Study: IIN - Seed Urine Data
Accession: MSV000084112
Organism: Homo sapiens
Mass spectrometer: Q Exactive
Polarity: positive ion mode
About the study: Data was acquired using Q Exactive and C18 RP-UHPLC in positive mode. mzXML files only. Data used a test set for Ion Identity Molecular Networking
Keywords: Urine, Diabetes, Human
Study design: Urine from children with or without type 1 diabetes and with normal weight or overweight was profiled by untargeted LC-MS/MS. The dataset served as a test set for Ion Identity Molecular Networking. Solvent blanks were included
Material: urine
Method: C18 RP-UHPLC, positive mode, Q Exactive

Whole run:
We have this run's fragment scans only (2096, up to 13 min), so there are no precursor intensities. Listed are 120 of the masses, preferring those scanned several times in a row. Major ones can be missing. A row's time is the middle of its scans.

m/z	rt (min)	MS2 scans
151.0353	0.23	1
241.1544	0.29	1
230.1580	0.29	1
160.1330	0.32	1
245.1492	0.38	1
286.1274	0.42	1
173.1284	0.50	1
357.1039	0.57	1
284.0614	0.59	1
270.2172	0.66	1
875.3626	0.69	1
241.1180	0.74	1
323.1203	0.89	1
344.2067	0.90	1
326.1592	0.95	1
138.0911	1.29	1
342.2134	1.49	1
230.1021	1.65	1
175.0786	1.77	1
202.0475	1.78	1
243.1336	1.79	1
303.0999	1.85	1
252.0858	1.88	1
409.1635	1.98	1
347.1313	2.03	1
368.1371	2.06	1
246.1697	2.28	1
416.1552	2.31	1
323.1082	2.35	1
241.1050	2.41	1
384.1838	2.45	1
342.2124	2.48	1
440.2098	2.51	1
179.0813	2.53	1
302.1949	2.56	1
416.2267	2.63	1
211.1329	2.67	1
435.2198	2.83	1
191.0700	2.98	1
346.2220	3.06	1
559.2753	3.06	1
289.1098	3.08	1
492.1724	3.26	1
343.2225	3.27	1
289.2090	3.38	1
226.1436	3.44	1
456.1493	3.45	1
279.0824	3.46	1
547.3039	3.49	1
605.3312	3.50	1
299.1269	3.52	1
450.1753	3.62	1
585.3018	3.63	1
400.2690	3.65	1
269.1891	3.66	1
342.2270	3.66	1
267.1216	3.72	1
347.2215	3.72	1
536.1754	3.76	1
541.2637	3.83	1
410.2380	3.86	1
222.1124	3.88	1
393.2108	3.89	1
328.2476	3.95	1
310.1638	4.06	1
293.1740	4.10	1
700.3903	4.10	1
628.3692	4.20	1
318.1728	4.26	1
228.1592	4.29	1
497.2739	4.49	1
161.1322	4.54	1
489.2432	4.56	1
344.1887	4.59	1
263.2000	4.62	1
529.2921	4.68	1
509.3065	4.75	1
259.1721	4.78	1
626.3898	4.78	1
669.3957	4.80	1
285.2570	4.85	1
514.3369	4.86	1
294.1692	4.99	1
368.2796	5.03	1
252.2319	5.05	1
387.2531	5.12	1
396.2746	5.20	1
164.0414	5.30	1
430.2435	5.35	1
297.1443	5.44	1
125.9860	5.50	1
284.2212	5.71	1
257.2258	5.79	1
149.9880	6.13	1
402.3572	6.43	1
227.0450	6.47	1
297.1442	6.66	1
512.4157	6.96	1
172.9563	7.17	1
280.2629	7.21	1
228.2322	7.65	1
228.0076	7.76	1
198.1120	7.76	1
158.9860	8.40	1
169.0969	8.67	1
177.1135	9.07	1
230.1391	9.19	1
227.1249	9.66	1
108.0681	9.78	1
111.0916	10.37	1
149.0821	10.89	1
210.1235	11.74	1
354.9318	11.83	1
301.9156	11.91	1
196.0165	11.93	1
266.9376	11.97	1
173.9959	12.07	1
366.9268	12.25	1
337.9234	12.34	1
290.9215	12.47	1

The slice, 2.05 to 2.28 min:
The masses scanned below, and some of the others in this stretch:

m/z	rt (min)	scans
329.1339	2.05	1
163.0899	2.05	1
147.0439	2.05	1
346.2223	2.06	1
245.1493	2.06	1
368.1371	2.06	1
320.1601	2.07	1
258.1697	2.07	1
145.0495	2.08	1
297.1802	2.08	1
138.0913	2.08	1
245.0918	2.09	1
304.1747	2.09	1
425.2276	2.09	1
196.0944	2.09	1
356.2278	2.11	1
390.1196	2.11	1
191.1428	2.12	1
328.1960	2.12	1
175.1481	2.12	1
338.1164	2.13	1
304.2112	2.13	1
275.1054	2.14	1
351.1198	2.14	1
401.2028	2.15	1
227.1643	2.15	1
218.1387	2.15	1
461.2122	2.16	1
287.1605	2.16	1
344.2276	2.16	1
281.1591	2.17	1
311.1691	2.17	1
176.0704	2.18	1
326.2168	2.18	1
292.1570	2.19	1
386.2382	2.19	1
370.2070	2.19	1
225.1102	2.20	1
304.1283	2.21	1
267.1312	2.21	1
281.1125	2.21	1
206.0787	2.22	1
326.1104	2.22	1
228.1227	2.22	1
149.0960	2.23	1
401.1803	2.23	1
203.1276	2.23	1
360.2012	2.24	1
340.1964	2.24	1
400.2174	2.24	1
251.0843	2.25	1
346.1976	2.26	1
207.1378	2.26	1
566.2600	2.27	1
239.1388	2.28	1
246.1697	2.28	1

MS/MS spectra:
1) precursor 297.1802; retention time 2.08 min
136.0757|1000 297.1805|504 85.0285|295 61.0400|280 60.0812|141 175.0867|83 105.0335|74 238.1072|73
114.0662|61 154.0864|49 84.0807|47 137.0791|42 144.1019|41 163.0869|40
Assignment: Ranked ion formulas (unconfirmed): C15H25N2O4+, score 0.50. Top candidate: [M+H]+ of C15H24N2O4. If C15H25N2O4+: assigned product ions: 238.1072 C12H16NO4+, 163.0869 C9H11N2O+, 154.0864 C8H12NO2+, 144.1019 C7H14NO2+, 136.0757 C8H10NO+, 105.0335 C7H5O+, 85.0285 C4H5O2+, 84.0807 C5H10N+, 60.0812 C3H10N+. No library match.

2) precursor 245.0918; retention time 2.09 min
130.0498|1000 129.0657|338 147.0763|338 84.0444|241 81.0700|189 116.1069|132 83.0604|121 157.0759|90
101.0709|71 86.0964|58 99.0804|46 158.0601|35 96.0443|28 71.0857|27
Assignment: The ion is C13H13N2O3+. This scan alone may not settle the call.
Fragment ions:
- 81.0700: C6H9+
- 83.0604: C4H7N2+
- 84.0444: C4H6NO+
- 129.0657: C5H9N2O2+
- 130.0498: C5H8NO3+
- 157.0759: C10H9N2+

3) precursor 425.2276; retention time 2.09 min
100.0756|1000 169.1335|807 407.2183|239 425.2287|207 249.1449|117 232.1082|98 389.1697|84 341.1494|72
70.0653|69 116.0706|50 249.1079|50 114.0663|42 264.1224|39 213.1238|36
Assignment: Losses from the precursor: H2O to 407.2183. Ranked ion formulas (unconfirmed): C21H33N2O7+, score 0.82. Top candidate: [M+H]+ of C21H32N2O7. If C21H33N2O7+: fragments: 407.2183 C21H31N2O6+, 341.1494 C19H21N2O4+, 249.1449 C10H21N2O5+, 249.1079 C9H17N2O6+, 169.1335 C9H17N2O+, 116.0706 C5H10NO2+, 100.0756 C5H10NO+, 70.0653 C4H8N+. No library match.

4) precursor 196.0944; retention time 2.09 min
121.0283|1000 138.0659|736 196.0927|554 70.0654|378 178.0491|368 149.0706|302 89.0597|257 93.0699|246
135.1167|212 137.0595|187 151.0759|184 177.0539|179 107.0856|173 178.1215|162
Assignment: Best ion formula, uncertain: C8H15NNaO3+. Another ion of the same compound would help confirm this.

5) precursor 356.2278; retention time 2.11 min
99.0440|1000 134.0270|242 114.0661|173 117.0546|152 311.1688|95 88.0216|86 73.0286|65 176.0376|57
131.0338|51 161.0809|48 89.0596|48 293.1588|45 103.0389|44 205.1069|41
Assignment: Best ion formula, uncertain: C15H34NO8+.
Fragment ions:
- 73.0286: C3H5O2+
- 89.0596: C4H9O2+
- 99.0440: C5H7O2+
- 103.0389: C4H7O3+
- 117.0546: C5H9O3+
- 131.0338: C5H7O4+
- 161.0809: C7H13O4+
- 293.1588: C13H25O7+
- 311.1688: C13H27O8+

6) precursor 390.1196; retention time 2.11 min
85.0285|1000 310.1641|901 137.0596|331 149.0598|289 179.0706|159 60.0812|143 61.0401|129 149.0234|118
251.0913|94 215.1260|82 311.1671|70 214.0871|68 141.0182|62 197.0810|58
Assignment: Likely formula C16H23NO8S ([M+H]+, ion C16H24NO8S+).
Structure candidates for C16H23NO8S [M+H]+, most likely first:
- 0.16 C[N+](C)(C)CC(CC(=O)[O-])OC(=O)CCc1cccc(OS(=O)(=O)O)c1 (in silico)
- 0.84 something else
Fragment ions:
- 60.0812: C3H10N+
- 85.0285: C4H5O2+
- 137.0596: C8H9O2+
- 141.0182: C6H5O4+
- 149.0234: C8H5O3+
- 149.0598: C9H9O2+
- 179.0706: C10H11O3+
- 197.0810: C10H13O4+
- 214.0871: C13H12NO2+
- 251.0913: C13H15O5+
- 310.1641: C16H24NO5+

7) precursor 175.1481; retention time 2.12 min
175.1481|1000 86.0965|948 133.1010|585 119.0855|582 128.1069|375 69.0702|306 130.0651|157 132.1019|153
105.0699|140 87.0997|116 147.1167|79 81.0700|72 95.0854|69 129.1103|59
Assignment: Losses from the precursor: C3H6 to 133.1010, C4H8 to 119.0855. Small ions: 147.1167 C11H15+, 133.1010 C10H13+, 119.0855 C9H11+, 105.0699 C8H9+, 95.0854 C7H11+, 81.0700 C6H9+, 69.0702 C5H9+. Formula: undetermined. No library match.

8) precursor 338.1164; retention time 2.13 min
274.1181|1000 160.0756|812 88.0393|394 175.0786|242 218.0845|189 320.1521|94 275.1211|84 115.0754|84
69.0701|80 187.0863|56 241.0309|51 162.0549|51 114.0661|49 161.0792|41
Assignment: Best ion formula, uncertain: C15H20N3O4S+.
Fragment ions:
- 69.0701: C5H9+
- 88.0393: C3H6NO2+
- 114.0661: C4H8N3O+
- 115.0754: C6H11O2+
- 160.0756: C10H10NO+
- 162.0549: C9H8NO2+
- 175.0786: C8H15O2S+
- 187.0863: C11H11N2O+
- 218.0845: C9H16NO3S+
- 241.0309: C14H9O2S+
- 274.1181: C14H16N3O3+

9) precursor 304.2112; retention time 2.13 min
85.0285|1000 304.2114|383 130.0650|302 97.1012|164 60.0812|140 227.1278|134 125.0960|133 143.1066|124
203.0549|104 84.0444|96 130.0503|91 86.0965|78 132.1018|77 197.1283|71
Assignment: Fragments are those of a acylcarnitine. Mass fits CAR 8:0;O, C15H29NO5, as [M+H]+.
Fragment ions:
- 60.0812: C3H10N+
- 84.0444: C4H6NO+
- 85.0285: C4H5O2+
- 86.0965: C5H12N+
- 97.1012: C7H13+
- 125.0960: C8H13O+
- 130.0503: C5H8NO3+
- 130.0650: C9H8N+
- 132.1018: C6H14NO2+
- 143.1066: C8H15O2+
- 227.1278: C12H19O4+
- 304.2114: C15H30NO5+ (precursor)

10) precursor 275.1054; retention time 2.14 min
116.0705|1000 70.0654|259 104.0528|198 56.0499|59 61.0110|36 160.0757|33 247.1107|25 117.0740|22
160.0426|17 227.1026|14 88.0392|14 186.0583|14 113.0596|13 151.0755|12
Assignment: Likely formula C11H18N2O4S ([M+H]+, ion C11H19N2O4S+). Likely class: Carboxylic acids and derivatives.
Structure candidates for C11H18N2O4S [M+H]+, most likely first:
- 0.23 CSCCC(NC=O)C(=O)N1CCCC1C(=O)O (in silico)
- 0.77 something else
Fragment ions:
- 56.0499: C3H6N+
- 70.0654: C4H8N+
- 104.0528: C4H10NS+
- 116.0705: C5H10NO2+

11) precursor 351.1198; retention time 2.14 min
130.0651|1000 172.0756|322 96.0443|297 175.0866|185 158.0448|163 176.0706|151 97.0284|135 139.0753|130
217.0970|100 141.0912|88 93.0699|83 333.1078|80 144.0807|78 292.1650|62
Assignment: Likely formula C16H18N2O7 ([M+H]+, ion C16H19N2O7+).
Fragment ions:
- 93.0699: C7H9+
- 96.0443: C5H6NO+
- 97.0284: C5H5O2+
- 130.0651: C9H8N+
- 139.0753: C8H11O2+
- 141.0912: C8H13O2+
- 144.0807: C10H10N+
- 158.0448: C6H8NO4+
- 172.0756: C11H10NO+
- 175.0866: C10H11N2O+
- 176.0706: C10H10NO2+
- 217.0970: C12H13N2O2+
- 333.1078: C16H17N2O6+

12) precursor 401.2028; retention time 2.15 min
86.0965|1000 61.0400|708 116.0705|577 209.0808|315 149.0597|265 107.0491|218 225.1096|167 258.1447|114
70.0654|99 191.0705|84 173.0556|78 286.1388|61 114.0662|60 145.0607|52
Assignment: Likely formula C17H28N4O7 ([M+H]+, ion C17H29N4O7+).
Fragment ions:
- 70.0654: C4H8N+
- 86.0965: C5H12N+
- 107.0491: C7H7O+
- 114.0662: C4H8N3O+
- 116.0705: C5H10NO2+
- 145.0607: C5H9N2O3+
- 149.0597: C9H9O2+
- 173.0556: C6H9N2O4+
- 191.0705: C11H11O3+
- 209.0808: C11H13O4+
- 258.1447: C11H20N3O4+
- 286.1388: C12H20N3O5+

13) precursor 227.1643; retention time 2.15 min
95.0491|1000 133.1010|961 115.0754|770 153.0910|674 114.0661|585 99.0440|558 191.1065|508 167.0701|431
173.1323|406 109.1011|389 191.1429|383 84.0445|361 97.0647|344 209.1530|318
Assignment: Losses from the precursor: H2O to 209.1530, 2 H2O to 191.1429, 3 H2O to 173.1323. Small ions: 115.0754 C6H11O2+, 109.1011 C8H13+, 99.0440 C5H7O2+, 97.0647 C6H9O+, 95.0491 C6H7O+. Formula: undetermined. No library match.

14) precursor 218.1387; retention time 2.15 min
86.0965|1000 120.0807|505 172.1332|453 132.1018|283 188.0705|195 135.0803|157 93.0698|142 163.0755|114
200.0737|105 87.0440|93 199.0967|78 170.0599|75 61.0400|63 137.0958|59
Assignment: The ion is C10H20NO4+. Likely class: Carboxylic acids and derivatives.
Fragment ions:
- 86.0965: C5H12N+
- 87.0440: C4H7O2+
- 93.0698: C7H9+
- 120.0807: C8H10N+
- 132.1018: C6H14NO2+
- 135.0803: C9H11O+
- 137.0958: C9H13O+
- 172.1332: C9H18NO2+

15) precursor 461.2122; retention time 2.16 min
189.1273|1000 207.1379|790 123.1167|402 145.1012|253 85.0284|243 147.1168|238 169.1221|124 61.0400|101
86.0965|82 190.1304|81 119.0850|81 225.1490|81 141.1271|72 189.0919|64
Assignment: Ranked ion formulas (unconfirmed): C20H33N2O10+, score 0.67. If C20H33N2O10+: fragments: 225.1490 C13H21O3+, 207.1379 C13H19O2+, 189.1273 C13H17O+, 189.0919 C12H13O2+, 169.1221 C10H17O2+, 147.1168 C11H15+, 145.1012 C11H13+, 141.1271 C9H17O+, 123.1167 C9H15+, 119.0850 C9H11+, 86.0965 C5H12N+, 85.0284 C4H5O2+. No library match.

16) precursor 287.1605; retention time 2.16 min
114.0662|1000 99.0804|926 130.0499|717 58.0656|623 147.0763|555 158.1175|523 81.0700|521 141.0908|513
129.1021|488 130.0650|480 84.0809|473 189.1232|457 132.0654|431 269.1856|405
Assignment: Likely formula C13H22N2O5 ([M+H]+, ion C13H23N2O5+). Likely class: Carboxylic acids and derivatives. This scan alone may not settle the call.
Fragment ions:
- 58.0656: C3H8N+
- 81.0700: C6H9+
- 84.0809: C5H10N+
- 99.0804: C6H11O+
- 129.1021: C6H13N2O+
- 130.0499: C5H8NO3+
- 130.0650: C9H8N+
- 132.0654: C5H10NO3+
- 141.0908: C8H13O2+
- 147.0763: C5H11N2O3+
- 158.1175: C8H16NO2+
- 189.1232: C8H17N2O3+

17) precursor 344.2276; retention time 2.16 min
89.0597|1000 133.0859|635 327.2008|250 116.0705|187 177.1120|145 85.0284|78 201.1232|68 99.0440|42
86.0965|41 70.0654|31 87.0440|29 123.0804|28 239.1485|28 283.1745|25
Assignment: C14H30O8, seen as [M+NH4]+; assigned to heptaethylene glycol, OCCOCCOCCOCCOCCOCCOCCO. Likely class: Organooxygen compounds.
Structure candidates for C14H30O8 [M+NH4]+, most likely first:
- 0.94 heptaethylene glycol, OCCOCCOCCOCCOCCOCCOCCO
- 0.06 something else
Fragment ions:
- 85.0284: C4H5O2+
- 89.0597: C4H9O2+ (*CCOCCO)
- 99.0440: C5H7O2+
- 133.0859: C6H13O3+ (*CCOCCOCCO)
- 177.1120: C8H17O4+ (*CCOCCOCCOCCO)
- 327.2008: C14H31O8+

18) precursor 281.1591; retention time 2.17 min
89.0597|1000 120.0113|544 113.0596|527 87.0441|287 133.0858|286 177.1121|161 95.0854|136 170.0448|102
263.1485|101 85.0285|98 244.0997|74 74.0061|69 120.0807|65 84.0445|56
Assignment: Likely formula C12H24O7 ([M+H]+, ion C12H25O7+).
Structure candidates for C12H24O7 [M+H]+, most likely first:
- 0.11 OCCOC=COCCOCCOCCOCCO
- 0.05 1,4,7,10,13,16-hexaoxacyclooctadecan-2-ol, OC1COCCOCCOCCOCCOCCO1
- 0.84 something else
Fragment ions:
- 85.0285: C4H5O2+
- 87.0441: C4H7O2+
- 89.0597: C4H9O2+
- 95.0854: C7H11+
- 113.0596: C6H9O2+
- 133.0858: C6H13O3+
- 177.1121: C8H17O4+
- 263.1485: C12H23O6+

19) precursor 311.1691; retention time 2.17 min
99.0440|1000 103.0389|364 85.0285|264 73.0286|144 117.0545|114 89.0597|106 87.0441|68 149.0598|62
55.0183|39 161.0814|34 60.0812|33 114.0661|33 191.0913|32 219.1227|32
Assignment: Ranked ion formulas (unconfirmed): C13H27O8+, score 0.66. Top candidate: [M+H]+ of C13H26O8. If C13H27O8+: peaks explained: 149.0598 C9H9O2+, 117.0545 C5H9O3+, 103.0389 C4H7O3+, 99.0440 C5H7O2+, 89.0597 C4H9O2+, 87.0441 C4H7O2+, 85.0285 C4H5O2+, 73.0286 C3H5O2+. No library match.

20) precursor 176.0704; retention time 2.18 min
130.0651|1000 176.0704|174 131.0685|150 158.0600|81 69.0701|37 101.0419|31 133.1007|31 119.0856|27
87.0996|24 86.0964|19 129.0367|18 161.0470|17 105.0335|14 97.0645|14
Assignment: Likely Indole-3-acetic acid, O=C(O)Cc1c[nH]c2ccccc12 (C10H9NO2, [M+H]+). Likely class: Indoles and derivatives.
Structure candidates for C10H9NO2 [M+H]+, most likely first:
- 0.75 Indole-3-acetic acid, O=C(O)Cc1c[nH]c2ccccc12
- 0.25 something else
Fragment ions:
- 130.0651: C9H8N+ indolylmethyl (quinolinium)
- 158.0600: C10H8NO+
- 176.0704: C10H10NO2+ (precursor)

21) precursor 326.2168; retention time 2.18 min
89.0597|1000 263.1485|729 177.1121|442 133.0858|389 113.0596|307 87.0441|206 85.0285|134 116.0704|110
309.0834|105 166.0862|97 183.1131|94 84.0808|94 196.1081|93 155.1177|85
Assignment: The ion is C14H32NO7+. Another ion of the same compound would help confirm this.
Fragment ions:
- 84.0808: C5H10N+
- 85.0285: C4H5O2+
- 87.0441: C4H7O2+
- 89.0597: C4H9O2+
- 113.0596: C6H9O2+
- 116.0704: C5H10NO2+
- 133.0858: C6H13O3+
- 166.0862: C9H12NO2+
- 177.1121: C8H17O4+
- 263.1485: C12H23O6+

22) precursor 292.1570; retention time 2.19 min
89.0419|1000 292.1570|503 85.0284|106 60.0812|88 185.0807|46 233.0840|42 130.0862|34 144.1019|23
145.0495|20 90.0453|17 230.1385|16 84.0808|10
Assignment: Best ion formula, uncertain: C13H26NO4S+. This scan alone may not settle the call.
Fragment ions:
- 60.0812: C3H10N+
- 85.0284: C4H5O2+
- 89.0419: C4H9S+
- 185.0807: C9H13O4+
- 233.0840: C10H17O4S+
- 292.1570: C13H26NO4S+ (precursor)

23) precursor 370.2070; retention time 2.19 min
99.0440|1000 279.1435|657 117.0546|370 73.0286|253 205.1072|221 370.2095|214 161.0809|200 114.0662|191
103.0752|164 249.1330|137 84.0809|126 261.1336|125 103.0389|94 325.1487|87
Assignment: Losses from the precursor: C3H9NO2 to 279.1435. Ranked ion formulas (unconfirmed): C15H32NO9+, score 0.82. If C15H32NO9+: peaks explained: 325.1487 C13H25O9+, 279.1435 C12H23O7+, 261.1336 C12H21O6+, 249.1330 C11H21O6+, 205.1072 C9H17O5+, 161.0809 C7H13O4+, 117.0546 C5H9O3+, 103.0752 C5H11O2+, 103.0389 C4H7O3+, 99.0440 C5H7O2+, 73.0286 C3H5O2+. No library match.

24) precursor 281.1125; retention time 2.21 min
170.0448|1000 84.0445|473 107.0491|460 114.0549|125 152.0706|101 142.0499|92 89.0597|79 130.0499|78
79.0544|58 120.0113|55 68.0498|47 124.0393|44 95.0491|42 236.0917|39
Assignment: Likely formula C13H16N2O5 ([M+H]+, ion C13H17N2O5+). Likely class: Carboxylic acids and derivatives.
Structure candidates for C13H16N2O5 [M+H]+, most likely first:
- 0.22 5-amino-5-oxo-2-[(2-phenoxyacetyl)amino]pentanoic acid, NC(=O)CCC(NC(=O)COc1ccccc1)C(=O)O (in silico)
- 0.78 something else
Fragment ions:
- 68.0498: C4H6N+
- 79.0544: C6H7+
- 84.0445: C4H6NO+
- 89.0597: C4H9O2+
- 95.0491: C6H7O+
- 107.0491: C7H7O+
- 114.0549: C5H8NO2+
- 124.0393: C6H6NO2+
- 130.0499: C5H8NO3+
- 142.0499: C6H8NO3+
- 152.0706: C8H10NO2+
- 170.0448: C7H8NO4+

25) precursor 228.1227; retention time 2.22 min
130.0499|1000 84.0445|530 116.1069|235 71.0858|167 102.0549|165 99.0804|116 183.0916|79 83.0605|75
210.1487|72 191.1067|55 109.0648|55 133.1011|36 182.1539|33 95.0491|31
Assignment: The ion is C11H18NO4+.
Fragment ions:
- 71.0858: C5H11+
- 84.0445: C4H6NO+
- 99.0804: C6H11O+
- 102.0549: C4H8NO2+
- 109.0648: C7H9O+
- 116.1069: C6H14NO+
- 130.0499: C5H8NO3+

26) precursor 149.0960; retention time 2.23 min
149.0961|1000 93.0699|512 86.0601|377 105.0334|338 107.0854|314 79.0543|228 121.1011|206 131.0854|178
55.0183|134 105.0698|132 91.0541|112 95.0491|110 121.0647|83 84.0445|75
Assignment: The ion is C10H13O+.
Fragment ions:
- 55.0183: C3H3O+
- 79.0543: C6H7+
- 91.0541: C7H7+
- 93.0699: C7H9+
- 95.0491: C6H7O+
- 105.0334: C7H5O+
- 105.0698: C8H9+
- 107.0854: C8H11+
- 121.0647: C8H9O+
- 121.1011: C9H13+
- 131.0854: C10H11+
- 149.0961: C10H13O+ (precursor)

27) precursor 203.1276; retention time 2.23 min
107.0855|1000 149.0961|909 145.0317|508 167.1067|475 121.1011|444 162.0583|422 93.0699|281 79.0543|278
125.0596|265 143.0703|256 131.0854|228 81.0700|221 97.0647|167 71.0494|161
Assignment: Likely formula C10H18O4 ([M+H]+, ion C10H19O4+).
Fragment ions:
- 71.0494: C4H7O+
- 79.0543: C6H7+
- 81.0700: C6H9+
- 93.0699: C7H9+
- 97.0647: C6H9O+
- 107.0855: C8H11+
- 121.1011: C9H13+
- 125.0596: C7H9O2+
- 131.0854: C10H11+
- 143.0703: C7H11O3+
- 149.0961: C10H13O+
- 167.1067: C10H15O2+

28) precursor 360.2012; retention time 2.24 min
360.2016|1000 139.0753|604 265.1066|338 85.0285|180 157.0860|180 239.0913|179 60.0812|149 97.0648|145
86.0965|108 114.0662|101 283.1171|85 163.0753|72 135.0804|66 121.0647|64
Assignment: Likely formula C17H29NO7 ([M+H]+, ion C17H30NO7+).
Fragment ions:
- 60.0812: C3H10N+
- 85.0285: C4H5O2+
- 86.0965: C5H12N+
- 97.0648: C6H9O+
- 121.0647: C8H9O+
- 135.0804: C9H11O+
- 139.0753: C8H11O2+
- 157.0860: C8H13O3+
- 163.0753: C10H11O2+
- 265.1066: C14H17O5+
- 283.1171: C14H19O6+
- 360.2016: C17H30NO7+ (precursor)

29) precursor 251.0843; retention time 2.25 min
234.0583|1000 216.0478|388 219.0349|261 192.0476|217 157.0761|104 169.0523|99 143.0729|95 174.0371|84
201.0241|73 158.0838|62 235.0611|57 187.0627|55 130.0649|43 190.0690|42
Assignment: Likely formula C12H14N2O2S ([M+H]+, ion C12H15N2O2S+).
Structure candidates for C12H14N2O2S [M+H]+, most likely first:
- 0.18 CSc1[nH]c2ccccc2c1CC(N)C(=O)O (in silico)
- 0.82 something else
Fragment ions:
- 130.0649: C9H8N+
- 157.0761: C10H9N2+
- 174.0371: C10H8NS+
- 190.0690: C11H12NS+
- 192.0476: C10H10NOS+
- 216.0478: C12H10NOS+
- 219.0349: C11H9NO2S+•
- 234.0583: C12H12NO2S+

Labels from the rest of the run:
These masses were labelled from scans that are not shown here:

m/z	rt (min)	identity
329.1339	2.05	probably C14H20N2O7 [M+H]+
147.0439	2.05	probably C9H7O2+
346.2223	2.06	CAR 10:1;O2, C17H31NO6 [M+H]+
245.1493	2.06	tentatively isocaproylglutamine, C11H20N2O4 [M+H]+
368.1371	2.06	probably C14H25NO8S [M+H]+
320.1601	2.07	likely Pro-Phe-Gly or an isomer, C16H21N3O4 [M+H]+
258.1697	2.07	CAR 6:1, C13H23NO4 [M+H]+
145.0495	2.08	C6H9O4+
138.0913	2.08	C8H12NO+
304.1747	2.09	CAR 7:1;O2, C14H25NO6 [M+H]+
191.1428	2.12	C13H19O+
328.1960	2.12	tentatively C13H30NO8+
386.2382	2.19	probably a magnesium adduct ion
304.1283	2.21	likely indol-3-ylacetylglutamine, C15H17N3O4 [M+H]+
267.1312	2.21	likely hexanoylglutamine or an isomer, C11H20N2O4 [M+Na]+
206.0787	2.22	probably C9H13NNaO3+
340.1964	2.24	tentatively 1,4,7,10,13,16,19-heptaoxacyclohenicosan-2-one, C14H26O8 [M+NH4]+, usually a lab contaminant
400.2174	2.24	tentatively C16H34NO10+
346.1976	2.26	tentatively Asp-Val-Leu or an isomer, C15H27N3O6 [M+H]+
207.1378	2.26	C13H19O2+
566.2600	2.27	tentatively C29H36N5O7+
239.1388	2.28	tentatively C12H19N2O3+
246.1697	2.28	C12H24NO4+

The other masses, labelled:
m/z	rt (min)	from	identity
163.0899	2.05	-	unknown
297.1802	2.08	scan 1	unknown
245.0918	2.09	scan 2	probably C13H13N2O3+
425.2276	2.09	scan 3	unknown
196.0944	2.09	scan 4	tentatively C8H15NNaO3+
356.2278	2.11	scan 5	tentatively C15H34NO8+
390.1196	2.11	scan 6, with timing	probably C16H23NO8S [M+H]+, though it may just be [M+Na]+ of the molecule that gives 368.1371 (C14H25NO8S)
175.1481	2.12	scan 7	unknown
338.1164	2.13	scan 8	tentatively C15H20N3O4S+
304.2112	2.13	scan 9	CAR 8:0;O, C15H29NO5 [M+H]+
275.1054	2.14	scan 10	probably C11H18N2O4S [M+H]+
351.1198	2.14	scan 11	probably C16H18N2O7 [M+H]+
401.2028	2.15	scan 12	probably C17H28N4O7 [M+H]+
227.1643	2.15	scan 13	unknown
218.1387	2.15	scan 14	C10H20NO4+
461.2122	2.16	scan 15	unknown
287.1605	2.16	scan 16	probably C13H22N2O5 [M+H]+
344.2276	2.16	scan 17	heptaethylene glycol, C14H30O8 [M+NH4]+, usually a lab contaminant
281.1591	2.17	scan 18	probably C12H24O7 [M+H]+
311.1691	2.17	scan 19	unknown
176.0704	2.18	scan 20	likely Indole-3-acetic acid, C10H9NO2 [M+H]+
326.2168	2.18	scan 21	probably C14H32NO7+
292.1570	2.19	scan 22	tentatively C13H26NO4S+
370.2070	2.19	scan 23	unknown
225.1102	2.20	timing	probably [M+Na]+ of the molecule that gives 203.1276 (C10H18O4)
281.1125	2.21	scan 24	probably C13H16N2O5 [M+H]+
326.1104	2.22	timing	probably [M+Na]+ of the molecule that gives 304.1283 (likely indol-3-ylacetylglutamine)
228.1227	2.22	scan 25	C11H18NO4+
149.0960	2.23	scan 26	C10H13O+
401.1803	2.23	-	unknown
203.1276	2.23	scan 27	probably C10H18O4 [M+H]+
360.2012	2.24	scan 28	probably C17H29NO7 [M+H]+
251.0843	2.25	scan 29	probably C12H14N2O2S [M+H]+

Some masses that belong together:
- At 2.21 min, 2 masses probably come from one molecule, likely indol-3-ylacetylglutamine (C15H17N3O4): 304.1283 [M+H]+ and 326.1104 [M+Na]+.
- At 2.23 min, 2 masses probably come from one molecule, C10H18O4: 203.1276 [M+H]+ and 225.1102 [M+Na]+.